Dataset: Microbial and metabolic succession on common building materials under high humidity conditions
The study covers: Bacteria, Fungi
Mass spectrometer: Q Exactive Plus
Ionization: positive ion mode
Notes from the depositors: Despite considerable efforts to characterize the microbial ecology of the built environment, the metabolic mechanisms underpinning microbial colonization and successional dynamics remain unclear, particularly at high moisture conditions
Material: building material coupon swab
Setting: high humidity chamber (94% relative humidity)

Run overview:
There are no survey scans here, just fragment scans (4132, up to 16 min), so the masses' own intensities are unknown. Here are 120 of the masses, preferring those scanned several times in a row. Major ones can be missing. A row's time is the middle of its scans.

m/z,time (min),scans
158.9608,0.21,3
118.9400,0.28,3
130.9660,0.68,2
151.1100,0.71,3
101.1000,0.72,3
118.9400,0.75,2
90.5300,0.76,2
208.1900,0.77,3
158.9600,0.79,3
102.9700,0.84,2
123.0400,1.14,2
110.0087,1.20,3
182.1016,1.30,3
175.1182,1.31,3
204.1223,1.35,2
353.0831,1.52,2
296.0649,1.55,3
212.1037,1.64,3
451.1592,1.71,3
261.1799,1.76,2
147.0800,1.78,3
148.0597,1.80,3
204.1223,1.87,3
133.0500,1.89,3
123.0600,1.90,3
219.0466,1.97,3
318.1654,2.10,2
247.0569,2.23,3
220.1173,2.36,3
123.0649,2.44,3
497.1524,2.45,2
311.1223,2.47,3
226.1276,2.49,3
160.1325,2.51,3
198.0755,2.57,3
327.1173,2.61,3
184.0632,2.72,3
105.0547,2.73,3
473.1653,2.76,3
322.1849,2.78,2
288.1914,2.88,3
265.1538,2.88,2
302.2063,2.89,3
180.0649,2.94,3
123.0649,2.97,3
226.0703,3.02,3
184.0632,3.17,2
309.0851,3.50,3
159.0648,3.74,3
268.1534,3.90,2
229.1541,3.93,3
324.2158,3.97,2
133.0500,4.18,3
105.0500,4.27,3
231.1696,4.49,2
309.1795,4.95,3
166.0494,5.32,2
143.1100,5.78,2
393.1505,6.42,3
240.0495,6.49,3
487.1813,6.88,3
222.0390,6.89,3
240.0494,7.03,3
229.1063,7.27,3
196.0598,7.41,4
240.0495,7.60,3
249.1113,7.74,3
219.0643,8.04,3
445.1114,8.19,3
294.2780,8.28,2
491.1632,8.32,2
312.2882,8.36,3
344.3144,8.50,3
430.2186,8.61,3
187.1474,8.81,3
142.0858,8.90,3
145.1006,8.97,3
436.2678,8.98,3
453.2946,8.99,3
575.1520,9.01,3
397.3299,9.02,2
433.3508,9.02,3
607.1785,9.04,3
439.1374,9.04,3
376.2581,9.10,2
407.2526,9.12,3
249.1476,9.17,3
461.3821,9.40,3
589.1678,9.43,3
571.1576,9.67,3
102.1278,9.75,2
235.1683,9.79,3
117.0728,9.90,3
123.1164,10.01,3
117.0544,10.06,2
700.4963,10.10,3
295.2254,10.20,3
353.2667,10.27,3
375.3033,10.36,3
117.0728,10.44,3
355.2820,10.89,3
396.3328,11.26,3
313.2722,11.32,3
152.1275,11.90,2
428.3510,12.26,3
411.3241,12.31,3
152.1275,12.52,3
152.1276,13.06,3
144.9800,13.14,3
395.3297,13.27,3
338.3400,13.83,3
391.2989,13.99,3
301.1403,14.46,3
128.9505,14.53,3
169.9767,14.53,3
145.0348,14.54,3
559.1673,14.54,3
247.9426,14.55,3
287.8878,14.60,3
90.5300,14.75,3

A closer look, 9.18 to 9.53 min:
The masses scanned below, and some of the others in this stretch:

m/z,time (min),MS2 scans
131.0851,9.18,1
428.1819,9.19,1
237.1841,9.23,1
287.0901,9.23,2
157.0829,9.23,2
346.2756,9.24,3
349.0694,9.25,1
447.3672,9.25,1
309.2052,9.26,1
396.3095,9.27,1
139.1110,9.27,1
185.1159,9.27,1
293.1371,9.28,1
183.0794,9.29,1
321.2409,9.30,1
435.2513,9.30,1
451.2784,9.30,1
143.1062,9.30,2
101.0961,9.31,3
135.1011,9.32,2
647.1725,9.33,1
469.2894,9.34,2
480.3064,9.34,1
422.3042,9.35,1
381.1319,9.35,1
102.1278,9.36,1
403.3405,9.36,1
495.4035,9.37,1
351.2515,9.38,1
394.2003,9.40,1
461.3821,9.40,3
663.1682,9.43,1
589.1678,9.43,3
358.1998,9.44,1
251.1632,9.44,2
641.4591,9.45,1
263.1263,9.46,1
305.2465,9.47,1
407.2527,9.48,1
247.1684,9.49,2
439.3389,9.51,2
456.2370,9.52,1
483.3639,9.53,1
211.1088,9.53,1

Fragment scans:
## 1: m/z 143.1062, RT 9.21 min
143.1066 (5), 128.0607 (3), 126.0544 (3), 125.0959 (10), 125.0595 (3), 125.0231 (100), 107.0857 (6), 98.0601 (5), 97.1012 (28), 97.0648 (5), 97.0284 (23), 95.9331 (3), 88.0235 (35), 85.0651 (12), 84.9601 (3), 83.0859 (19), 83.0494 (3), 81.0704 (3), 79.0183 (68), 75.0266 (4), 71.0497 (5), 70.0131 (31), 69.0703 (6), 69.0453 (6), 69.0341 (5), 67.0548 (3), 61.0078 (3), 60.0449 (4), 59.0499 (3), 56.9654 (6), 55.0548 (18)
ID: Likely formula C8H14O2 ([M+H]+, ion C8H15O2+). Some main peaks are unassigned, so the spectrum may be mixed.

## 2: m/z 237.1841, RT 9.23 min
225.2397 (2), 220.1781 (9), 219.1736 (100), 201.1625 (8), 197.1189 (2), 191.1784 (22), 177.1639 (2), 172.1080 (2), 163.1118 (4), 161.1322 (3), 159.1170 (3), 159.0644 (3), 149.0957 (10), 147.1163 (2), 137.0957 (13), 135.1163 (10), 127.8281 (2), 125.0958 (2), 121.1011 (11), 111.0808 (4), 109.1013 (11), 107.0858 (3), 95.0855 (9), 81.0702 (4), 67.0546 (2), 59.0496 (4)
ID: The ion is C15H25O2+.
Fragment ions:
219.1736 = C15H23O+ (loss of H2O)
191.1784 = C14H23+ (loss of CH2O2)
149.0957 = C10H13O+ (loss of C5H12O)
137.0957 = C9H13O+
135.1163 = C10H15+
121.1011 = C9H13+
109.1013 = C8H13+
95.0855 = C7H11+

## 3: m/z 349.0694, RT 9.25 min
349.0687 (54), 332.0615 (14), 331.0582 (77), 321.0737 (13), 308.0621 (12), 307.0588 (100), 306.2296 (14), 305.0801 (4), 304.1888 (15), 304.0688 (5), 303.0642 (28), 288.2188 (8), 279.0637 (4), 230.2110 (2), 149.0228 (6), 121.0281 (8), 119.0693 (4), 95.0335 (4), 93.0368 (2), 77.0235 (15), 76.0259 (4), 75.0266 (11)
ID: Likely formula C20H12O6 ([M+H]+, ion C20H13O6+).

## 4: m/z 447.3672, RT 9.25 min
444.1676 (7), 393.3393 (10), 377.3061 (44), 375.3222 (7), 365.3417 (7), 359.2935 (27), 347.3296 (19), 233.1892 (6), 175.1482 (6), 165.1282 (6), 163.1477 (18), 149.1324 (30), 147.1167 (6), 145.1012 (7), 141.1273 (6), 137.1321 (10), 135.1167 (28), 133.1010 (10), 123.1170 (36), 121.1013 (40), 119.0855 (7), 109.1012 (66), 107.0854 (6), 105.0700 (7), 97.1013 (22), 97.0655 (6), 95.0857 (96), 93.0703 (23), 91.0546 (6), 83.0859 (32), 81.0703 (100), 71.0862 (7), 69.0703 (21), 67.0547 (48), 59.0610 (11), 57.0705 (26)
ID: Best ion formula, uncertain: C25H51O6+.
Fragment ions:
377.3061 = C24H41O3+
365.3417 = C24H45O2+
359.2935 = C24H39O2+
347.3296 = C24H43O+
233.1892 = C16H25O+
175.1482 = C13H19+
165.1282 = C11H17O+
163.1477 = C12H19+
149.1324 = C11H17+
147.1167 = C11H15+
145.1012 = C11H13+
141.1273 = C9H17O+
137.1321 = C10H17+
135.1167 = C10H15+
133.1010 = C10H13+
123.1170 = C9H15+
121.1013 = C9H13+
119.0855 = C9H11+
109.1012 = C8H13+
107.0854 = C8H11+
105.0700 = C8H9+
97.1013 = C7H13+
97.0655 = C6H9O+
95.0857 = C7H11+
93.0703 = C7H9+
91.0546 = C7H7+
83.0859 = C6H11+
81.0703 = C6H9+
71.0862 = C5H11+
69.0703 = C5H9+
67.0547 = C5H7+
57.0705 = C4H9+

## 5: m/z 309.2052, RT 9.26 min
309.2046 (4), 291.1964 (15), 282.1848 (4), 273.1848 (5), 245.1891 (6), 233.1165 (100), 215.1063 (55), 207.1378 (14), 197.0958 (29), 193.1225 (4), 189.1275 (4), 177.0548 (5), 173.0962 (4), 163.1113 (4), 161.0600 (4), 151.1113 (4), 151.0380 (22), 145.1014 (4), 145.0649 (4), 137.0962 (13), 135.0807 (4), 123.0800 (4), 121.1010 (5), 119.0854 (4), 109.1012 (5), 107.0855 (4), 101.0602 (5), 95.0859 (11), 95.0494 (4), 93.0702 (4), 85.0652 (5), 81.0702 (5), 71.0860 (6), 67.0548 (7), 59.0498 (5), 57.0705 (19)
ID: Best ion formula, uncertain: C18H29O4+. Some main peaks are unassigned, so the spectrum may be mixed.

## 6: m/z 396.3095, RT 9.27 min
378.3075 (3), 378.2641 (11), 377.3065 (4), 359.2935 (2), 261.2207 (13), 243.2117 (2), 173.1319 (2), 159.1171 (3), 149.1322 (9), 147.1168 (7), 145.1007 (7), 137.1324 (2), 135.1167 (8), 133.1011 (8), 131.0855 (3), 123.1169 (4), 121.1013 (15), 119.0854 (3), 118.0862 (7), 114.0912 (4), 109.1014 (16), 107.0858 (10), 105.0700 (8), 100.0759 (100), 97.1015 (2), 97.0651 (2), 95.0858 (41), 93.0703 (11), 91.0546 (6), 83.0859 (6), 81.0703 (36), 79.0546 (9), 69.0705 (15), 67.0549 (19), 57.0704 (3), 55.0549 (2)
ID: The ion is C23H42NO4+.
Fragment ions:
261.2207 = C18H29O+
149.1322 = C11H17+
147.1168 = C11H15+
145.1007 = C11H13+
135.1167 = C10H15+
133.1011 = C10H13+
121.1013 = C9H13+
118.0862 = C5H12NO2+
109.1014 = C8H13+
107.0858 = C8H11+
105.0700 = C8H9+
100.0759 = C5H10NO+
95.0858 = C7H11+
93.0703 = C7H9+
91.0546 = C7H7+
83.0859 = C6H11+
81.0703 = C6H9+
79.0546 = C6H7+
69.0705 = C5H9+
67.0549 = C5H7+

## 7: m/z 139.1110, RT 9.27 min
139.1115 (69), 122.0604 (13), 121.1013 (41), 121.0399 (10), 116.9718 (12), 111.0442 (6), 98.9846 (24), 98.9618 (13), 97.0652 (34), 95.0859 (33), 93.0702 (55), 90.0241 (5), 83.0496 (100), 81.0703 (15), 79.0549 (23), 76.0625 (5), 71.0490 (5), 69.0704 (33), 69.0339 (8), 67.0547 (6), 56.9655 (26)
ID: The ion is C9H15O+.
Fragment ions:
139.1115 = precursor
121.1013 = C9H13+ (loss of H2O)
97.0652 = C6H9O+ (loss of C3H6)
95.0859 = C7H11+ (loss of C2H4O)
93.0702 = C7H9+ (loss of C2H6O)
83.0496 = C5H7O+ (loss of C4H8)
81.0703 = C6H9+ (loss of C3H6O)
79.0549 = C6H7+ (loss of C3H8O)
71.0490 = C4H7O+ (loss of C5H8)
69.0704 = C5H9+ (loss of C4H6O)
69.0339 = C4H5O+ (loss of C5H10)
67.0547 = C5H7+ (loss of C4H8O)

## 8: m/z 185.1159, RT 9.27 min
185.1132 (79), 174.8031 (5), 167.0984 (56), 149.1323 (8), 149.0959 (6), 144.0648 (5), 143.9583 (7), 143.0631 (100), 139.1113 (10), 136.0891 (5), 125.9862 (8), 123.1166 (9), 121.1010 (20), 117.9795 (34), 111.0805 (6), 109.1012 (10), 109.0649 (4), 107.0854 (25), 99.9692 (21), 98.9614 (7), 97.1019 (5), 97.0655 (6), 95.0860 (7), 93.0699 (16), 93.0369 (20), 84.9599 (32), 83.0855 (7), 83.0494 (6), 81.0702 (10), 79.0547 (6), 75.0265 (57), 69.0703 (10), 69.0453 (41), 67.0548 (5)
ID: Neutral losses: CH2O2 + H2O to 121.1010. Low-mass fragments fit 123.1166 C9H15+, 121.1010 C9H13+, 111.0805 C7H11O+, 109.1012 C8H13+, 107.0854 C8H11+, 95.0860 C7H11+, 93.0699 C7H9+, 83.0855 C6H11+, 83.0494 C5H7O+, 81.0702 C6H9+, 79.0547 C6H7+, 69.0703 C5H9+, 67.0548 C5H7+. No confident formula. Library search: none.

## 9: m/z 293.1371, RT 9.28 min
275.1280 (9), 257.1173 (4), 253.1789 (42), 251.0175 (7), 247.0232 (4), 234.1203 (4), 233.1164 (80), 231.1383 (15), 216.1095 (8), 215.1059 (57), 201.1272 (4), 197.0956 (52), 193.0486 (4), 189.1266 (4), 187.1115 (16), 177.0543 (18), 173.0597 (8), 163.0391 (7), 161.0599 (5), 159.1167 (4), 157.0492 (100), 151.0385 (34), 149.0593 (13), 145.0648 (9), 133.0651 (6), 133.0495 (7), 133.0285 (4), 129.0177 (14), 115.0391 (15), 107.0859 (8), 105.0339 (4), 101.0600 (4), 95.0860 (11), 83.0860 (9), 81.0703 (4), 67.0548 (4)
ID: Likely formula C16H20O5 ([M+H]+, ion C16H21O5+).
Fragment ions:
275.1280 = C16H19O4+ (loss of H2O)
257.1173 = C16H17O3+ (loss of 2 H2O)
233.1164 = C14H17O3+ (loss of C2H4O2)
231.1383 = C15H19O2+ (loss of CH2O3)
215.1059 = C14H15O2+ (loss of C2H6O3)
197.0956 = C14H13O+
189.1266 = C13H17O+
187.1115 = C13H15O+
177.0543 = C10H9O3+
173.0597 = C11H9O2+
163.0391 = C9H7O3+
161.0599 = C10H9O2+
159.1167 = C12H15+
157.0492 = C7H9O4+
151.0385 = C8H7O3+
149.0593 = C9H9O2+
145.0648 = C10H9O+
133.0651 = C9H9O+
133.0495 = C5H9O4+
133.0285 = C8H5O2+
129.0177 = C5H5O4+
115.0391 = C5H7O3+
107.0859 = C8H11+
105.0339 = C7H5O+
101.0600 = C5H9O2+
95.0860 = C7H11+
83.0860 = C6H11+
81.0703 = C6H9+
67.0548 = C5H7+

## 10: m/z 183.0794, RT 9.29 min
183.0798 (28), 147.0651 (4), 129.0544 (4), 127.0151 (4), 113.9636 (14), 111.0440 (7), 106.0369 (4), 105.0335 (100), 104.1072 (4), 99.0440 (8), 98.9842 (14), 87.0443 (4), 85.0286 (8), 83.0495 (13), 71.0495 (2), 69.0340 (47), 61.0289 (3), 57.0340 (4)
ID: [M+H]+ of C13H10O, probably Benzophenone, O=C(c1ccccc1)c1ccccc1.
Fragment ions:
183.0798 = precursor
105.0335 = C7H5O+ benzoyl
83.0495 = C5H7O+
69.0340 = C4H5O+
Ranked candidates for C13H10O [M+H]+:
Benzophenone, O=C(c1ccccc1)c1ccccc1 77%
1-phenylhepta-3,5-diyn-1-one, CC#CC#CCC(=O)c1ccccc1 4%
none of these 19%

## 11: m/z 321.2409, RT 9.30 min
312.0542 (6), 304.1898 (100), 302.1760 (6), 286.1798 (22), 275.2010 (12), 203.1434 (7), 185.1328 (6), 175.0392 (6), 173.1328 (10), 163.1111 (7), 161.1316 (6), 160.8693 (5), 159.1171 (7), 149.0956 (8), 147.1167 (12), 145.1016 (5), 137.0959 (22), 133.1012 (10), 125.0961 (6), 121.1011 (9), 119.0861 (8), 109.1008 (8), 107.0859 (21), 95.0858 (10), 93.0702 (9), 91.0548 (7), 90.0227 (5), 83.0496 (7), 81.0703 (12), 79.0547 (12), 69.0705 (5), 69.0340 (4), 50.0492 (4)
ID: Likely formula C20H32O3 ([M+H]+, ion C20H33O3+). Some main peaks are unassigned, so the spectrum may be mixed.

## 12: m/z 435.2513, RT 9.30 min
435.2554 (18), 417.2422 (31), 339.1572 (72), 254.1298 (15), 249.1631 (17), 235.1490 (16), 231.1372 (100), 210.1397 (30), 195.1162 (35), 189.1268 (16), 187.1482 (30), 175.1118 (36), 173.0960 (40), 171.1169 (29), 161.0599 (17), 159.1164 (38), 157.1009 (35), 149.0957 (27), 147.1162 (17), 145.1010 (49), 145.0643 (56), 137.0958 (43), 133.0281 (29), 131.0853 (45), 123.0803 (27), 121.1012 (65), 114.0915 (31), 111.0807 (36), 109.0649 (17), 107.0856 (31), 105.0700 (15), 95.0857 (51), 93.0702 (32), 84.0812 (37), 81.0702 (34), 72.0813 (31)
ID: Neutral losses: H2O to 417.2422. Low-mass fragments fit 171.1169 C13H15+, 159.1164 C12H15+, 157.1009 C12H13+, 147.1162 C11H15+, 145.1010 C11H13+, 137.0958 C9H13O+, 131.0853 C10H11+, 123.0803 C8H11O+, 121.1012 C9H13+, 114.0915 C6H12NO+, 111.0807 C7H11O+, 109.0649 C7H9O+, 107.0856 C8H11+, 105.0700 C8H9+, 95.0857 C7H11+, 93.0702 C7H9+, 84.0812 C5H10N+, 81.0702 C6H9+, 72.0813 C4H10N+. Often a marker: 84.0812 (lysine or pipecolate immonium); isomers are possible. Tentative formulas, best first: C20H39N2O6S+ 0.09. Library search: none.

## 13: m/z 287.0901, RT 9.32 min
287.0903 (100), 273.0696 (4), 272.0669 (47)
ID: Likely formula C16H14O5 ([M+H]+, ion C16H15O5+).
Fragment ions:
287.0903 = precursor
272.0669 = C15H12O5+•
Ranked candidates for C16H14O5 [M+H]+:
Heminigerone, COc1cc(OC)c2c(O)c3c(=O)cc(C)oc3cc2c1 10%
Flavasperone, COc1cc(OC)c2c(c1)cc(O)c1c(=O)cc(C)oc12 5%
none of these 85%

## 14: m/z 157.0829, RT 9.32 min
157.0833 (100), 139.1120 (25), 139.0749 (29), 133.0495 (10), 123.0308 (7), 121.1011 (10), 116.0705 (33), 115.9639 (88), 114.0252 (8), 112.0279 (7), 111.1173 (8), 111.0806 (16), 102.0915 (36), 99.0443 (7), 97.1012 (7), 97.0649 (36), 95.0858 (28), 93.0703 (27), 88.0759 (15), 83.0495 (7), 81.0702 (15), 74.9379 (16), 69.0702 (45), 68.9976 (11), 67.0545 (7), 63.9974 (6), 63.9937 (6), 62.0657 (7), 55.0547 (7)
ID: Best ion formula, uncertain: C6H14NaO3+. This ion alone may not settle the call. Some main peaks are unassigned, so the spectrum may be mixed.

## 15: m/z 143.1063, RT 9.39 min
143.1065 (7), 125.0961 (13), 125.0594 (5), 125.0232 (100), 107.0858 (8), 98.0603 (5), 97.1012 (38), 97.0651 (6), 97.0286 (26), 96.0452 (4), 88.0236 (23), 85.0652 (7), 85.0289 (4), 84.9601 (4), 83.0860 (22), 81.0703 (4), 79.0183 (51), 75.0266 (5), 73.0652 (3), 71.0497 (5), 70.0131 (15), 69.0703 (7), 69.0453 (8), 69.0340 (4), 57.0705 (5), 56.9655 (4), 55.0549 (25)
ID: Likely formula C8H14O2 ([M+H]+, ion C8H15O2+). Some main peaks are unassigned, so the spectrum may be mixed.

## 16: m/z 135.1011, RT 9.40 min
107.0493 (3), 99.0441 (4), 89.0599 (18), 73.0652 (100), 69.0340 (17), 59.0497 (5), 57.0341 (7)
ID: [M+H]+ of C6H14O3, probably 2-(2-Ethoxyethoxy)ethanol, CCOCCOCCO. Class: Organooxygen compounds.
Fragment ions:
89.0599 = C4H9O2+ (loss of C2H6O)
73.0652 = C4H9O+ from *CCOCC
69.0340 = C4H5O+
59.0497 = C3H7O+ (loss of C3H8O2)
57.0341 = C3H5O+
Ranked candidates for C6H14O3 [M+H]+:
2-(2-Ethoxyethoxy)ethanol, CCOCCOCCO 77%
none of these 23%

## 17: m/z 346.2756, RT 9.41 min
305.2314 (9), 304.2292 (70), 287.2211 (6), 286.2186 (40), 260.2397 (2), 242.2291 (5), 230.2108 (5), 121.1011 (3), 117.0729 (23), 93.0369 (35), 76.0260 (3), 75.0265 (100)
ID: Neutral losses: C3H6 to 304.2292. Tentative formulas, best first: C19H40NO2S+ 0.15. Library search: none.

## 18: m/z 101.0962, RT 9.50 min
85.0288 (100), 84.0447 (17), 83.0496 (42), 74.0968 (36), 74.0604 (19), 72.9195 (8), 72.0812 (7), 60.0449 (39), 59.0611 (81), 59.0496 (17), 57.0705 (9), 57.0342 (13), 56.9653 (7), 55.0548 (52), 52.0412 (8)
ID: Best ion formula, uncertain: C6H13O+. Some main peaks are unassigned, so the spectrum may be mixed.

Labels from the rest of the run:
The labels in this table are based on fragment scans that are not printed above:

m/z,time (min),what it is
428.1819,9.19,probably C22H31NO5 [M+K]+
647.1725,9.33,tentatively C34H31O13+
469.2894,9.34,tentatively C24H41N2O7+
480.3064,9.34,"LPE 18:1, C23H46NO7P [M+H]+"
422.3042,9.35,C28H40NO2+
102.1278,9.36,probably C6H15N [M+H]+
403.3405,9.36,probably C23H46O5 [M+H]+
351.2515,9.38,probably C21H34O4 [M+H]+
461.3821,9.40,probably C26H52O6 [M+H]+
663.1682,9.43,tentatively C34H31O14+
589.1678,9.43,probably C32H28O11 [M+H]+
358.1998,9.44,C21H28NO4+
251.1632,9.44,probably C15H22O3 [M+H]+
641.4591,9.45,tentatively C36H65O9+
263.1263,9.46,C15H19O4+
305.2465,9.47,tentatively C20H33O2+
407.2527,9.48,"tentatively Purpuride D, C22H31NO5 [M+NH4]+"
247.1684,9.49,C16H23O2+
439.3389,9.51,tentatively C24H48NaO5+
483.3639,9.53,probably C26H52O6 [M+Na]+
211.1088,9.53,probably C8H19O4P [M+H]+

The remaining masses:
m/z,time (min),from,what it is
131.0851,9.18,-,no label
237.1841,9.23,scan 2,C15H25O2+
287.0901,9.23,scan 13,probably C16H14O5 [M+H]+
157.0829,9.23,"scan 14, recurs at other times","tentatively C6H14NaO3+ (the spectrum may be mixed) (perhaps background, or a peak's tail)"
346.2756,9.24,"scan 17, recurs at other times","no label (perhaps background, or a peak's tail)"
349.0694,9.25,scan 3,probably C20H12O6 [M+H]+
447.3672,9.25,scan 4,tentatively C25H51O6+
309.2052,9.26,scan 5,tentatively C18H29O4+ (the spectrum may be mixed)
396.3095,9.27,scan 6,C23H42NO4+
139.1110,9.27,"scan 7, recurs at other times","C9H15O+ (perhaps background, or a peak's tail)"
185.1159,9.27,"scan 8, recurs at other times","no label (perhaps background, or a peak's tail)"
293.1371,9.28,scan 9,probably C16H20O5 [M+H]+
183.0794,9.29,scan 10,"likely Benzophenone, C13H10O [M+H]+, usually a lab contaminant"
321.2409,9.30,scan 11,probably C20H32O3 [M+H]+ (the spectrum may be mixed)
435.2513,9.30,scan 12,no label
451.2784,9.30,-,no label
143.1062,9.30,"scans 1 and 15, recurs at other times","probably C8H14O2 [M+H]+ (the spectrum may be mixed) (perhaps background, or a peak's tail)"
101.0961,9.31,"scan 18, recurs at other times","tentatively C6H13O+ (the spectrum may be mixed) (perhaps background, or a peak's tail)"
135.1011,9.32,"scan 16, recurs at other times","likely 2-(2-Ethoxyethoxy)ethanol, C6H14O3 [M+H]+, usually a lab contaminant (perhaps background, or a peak's tail)"
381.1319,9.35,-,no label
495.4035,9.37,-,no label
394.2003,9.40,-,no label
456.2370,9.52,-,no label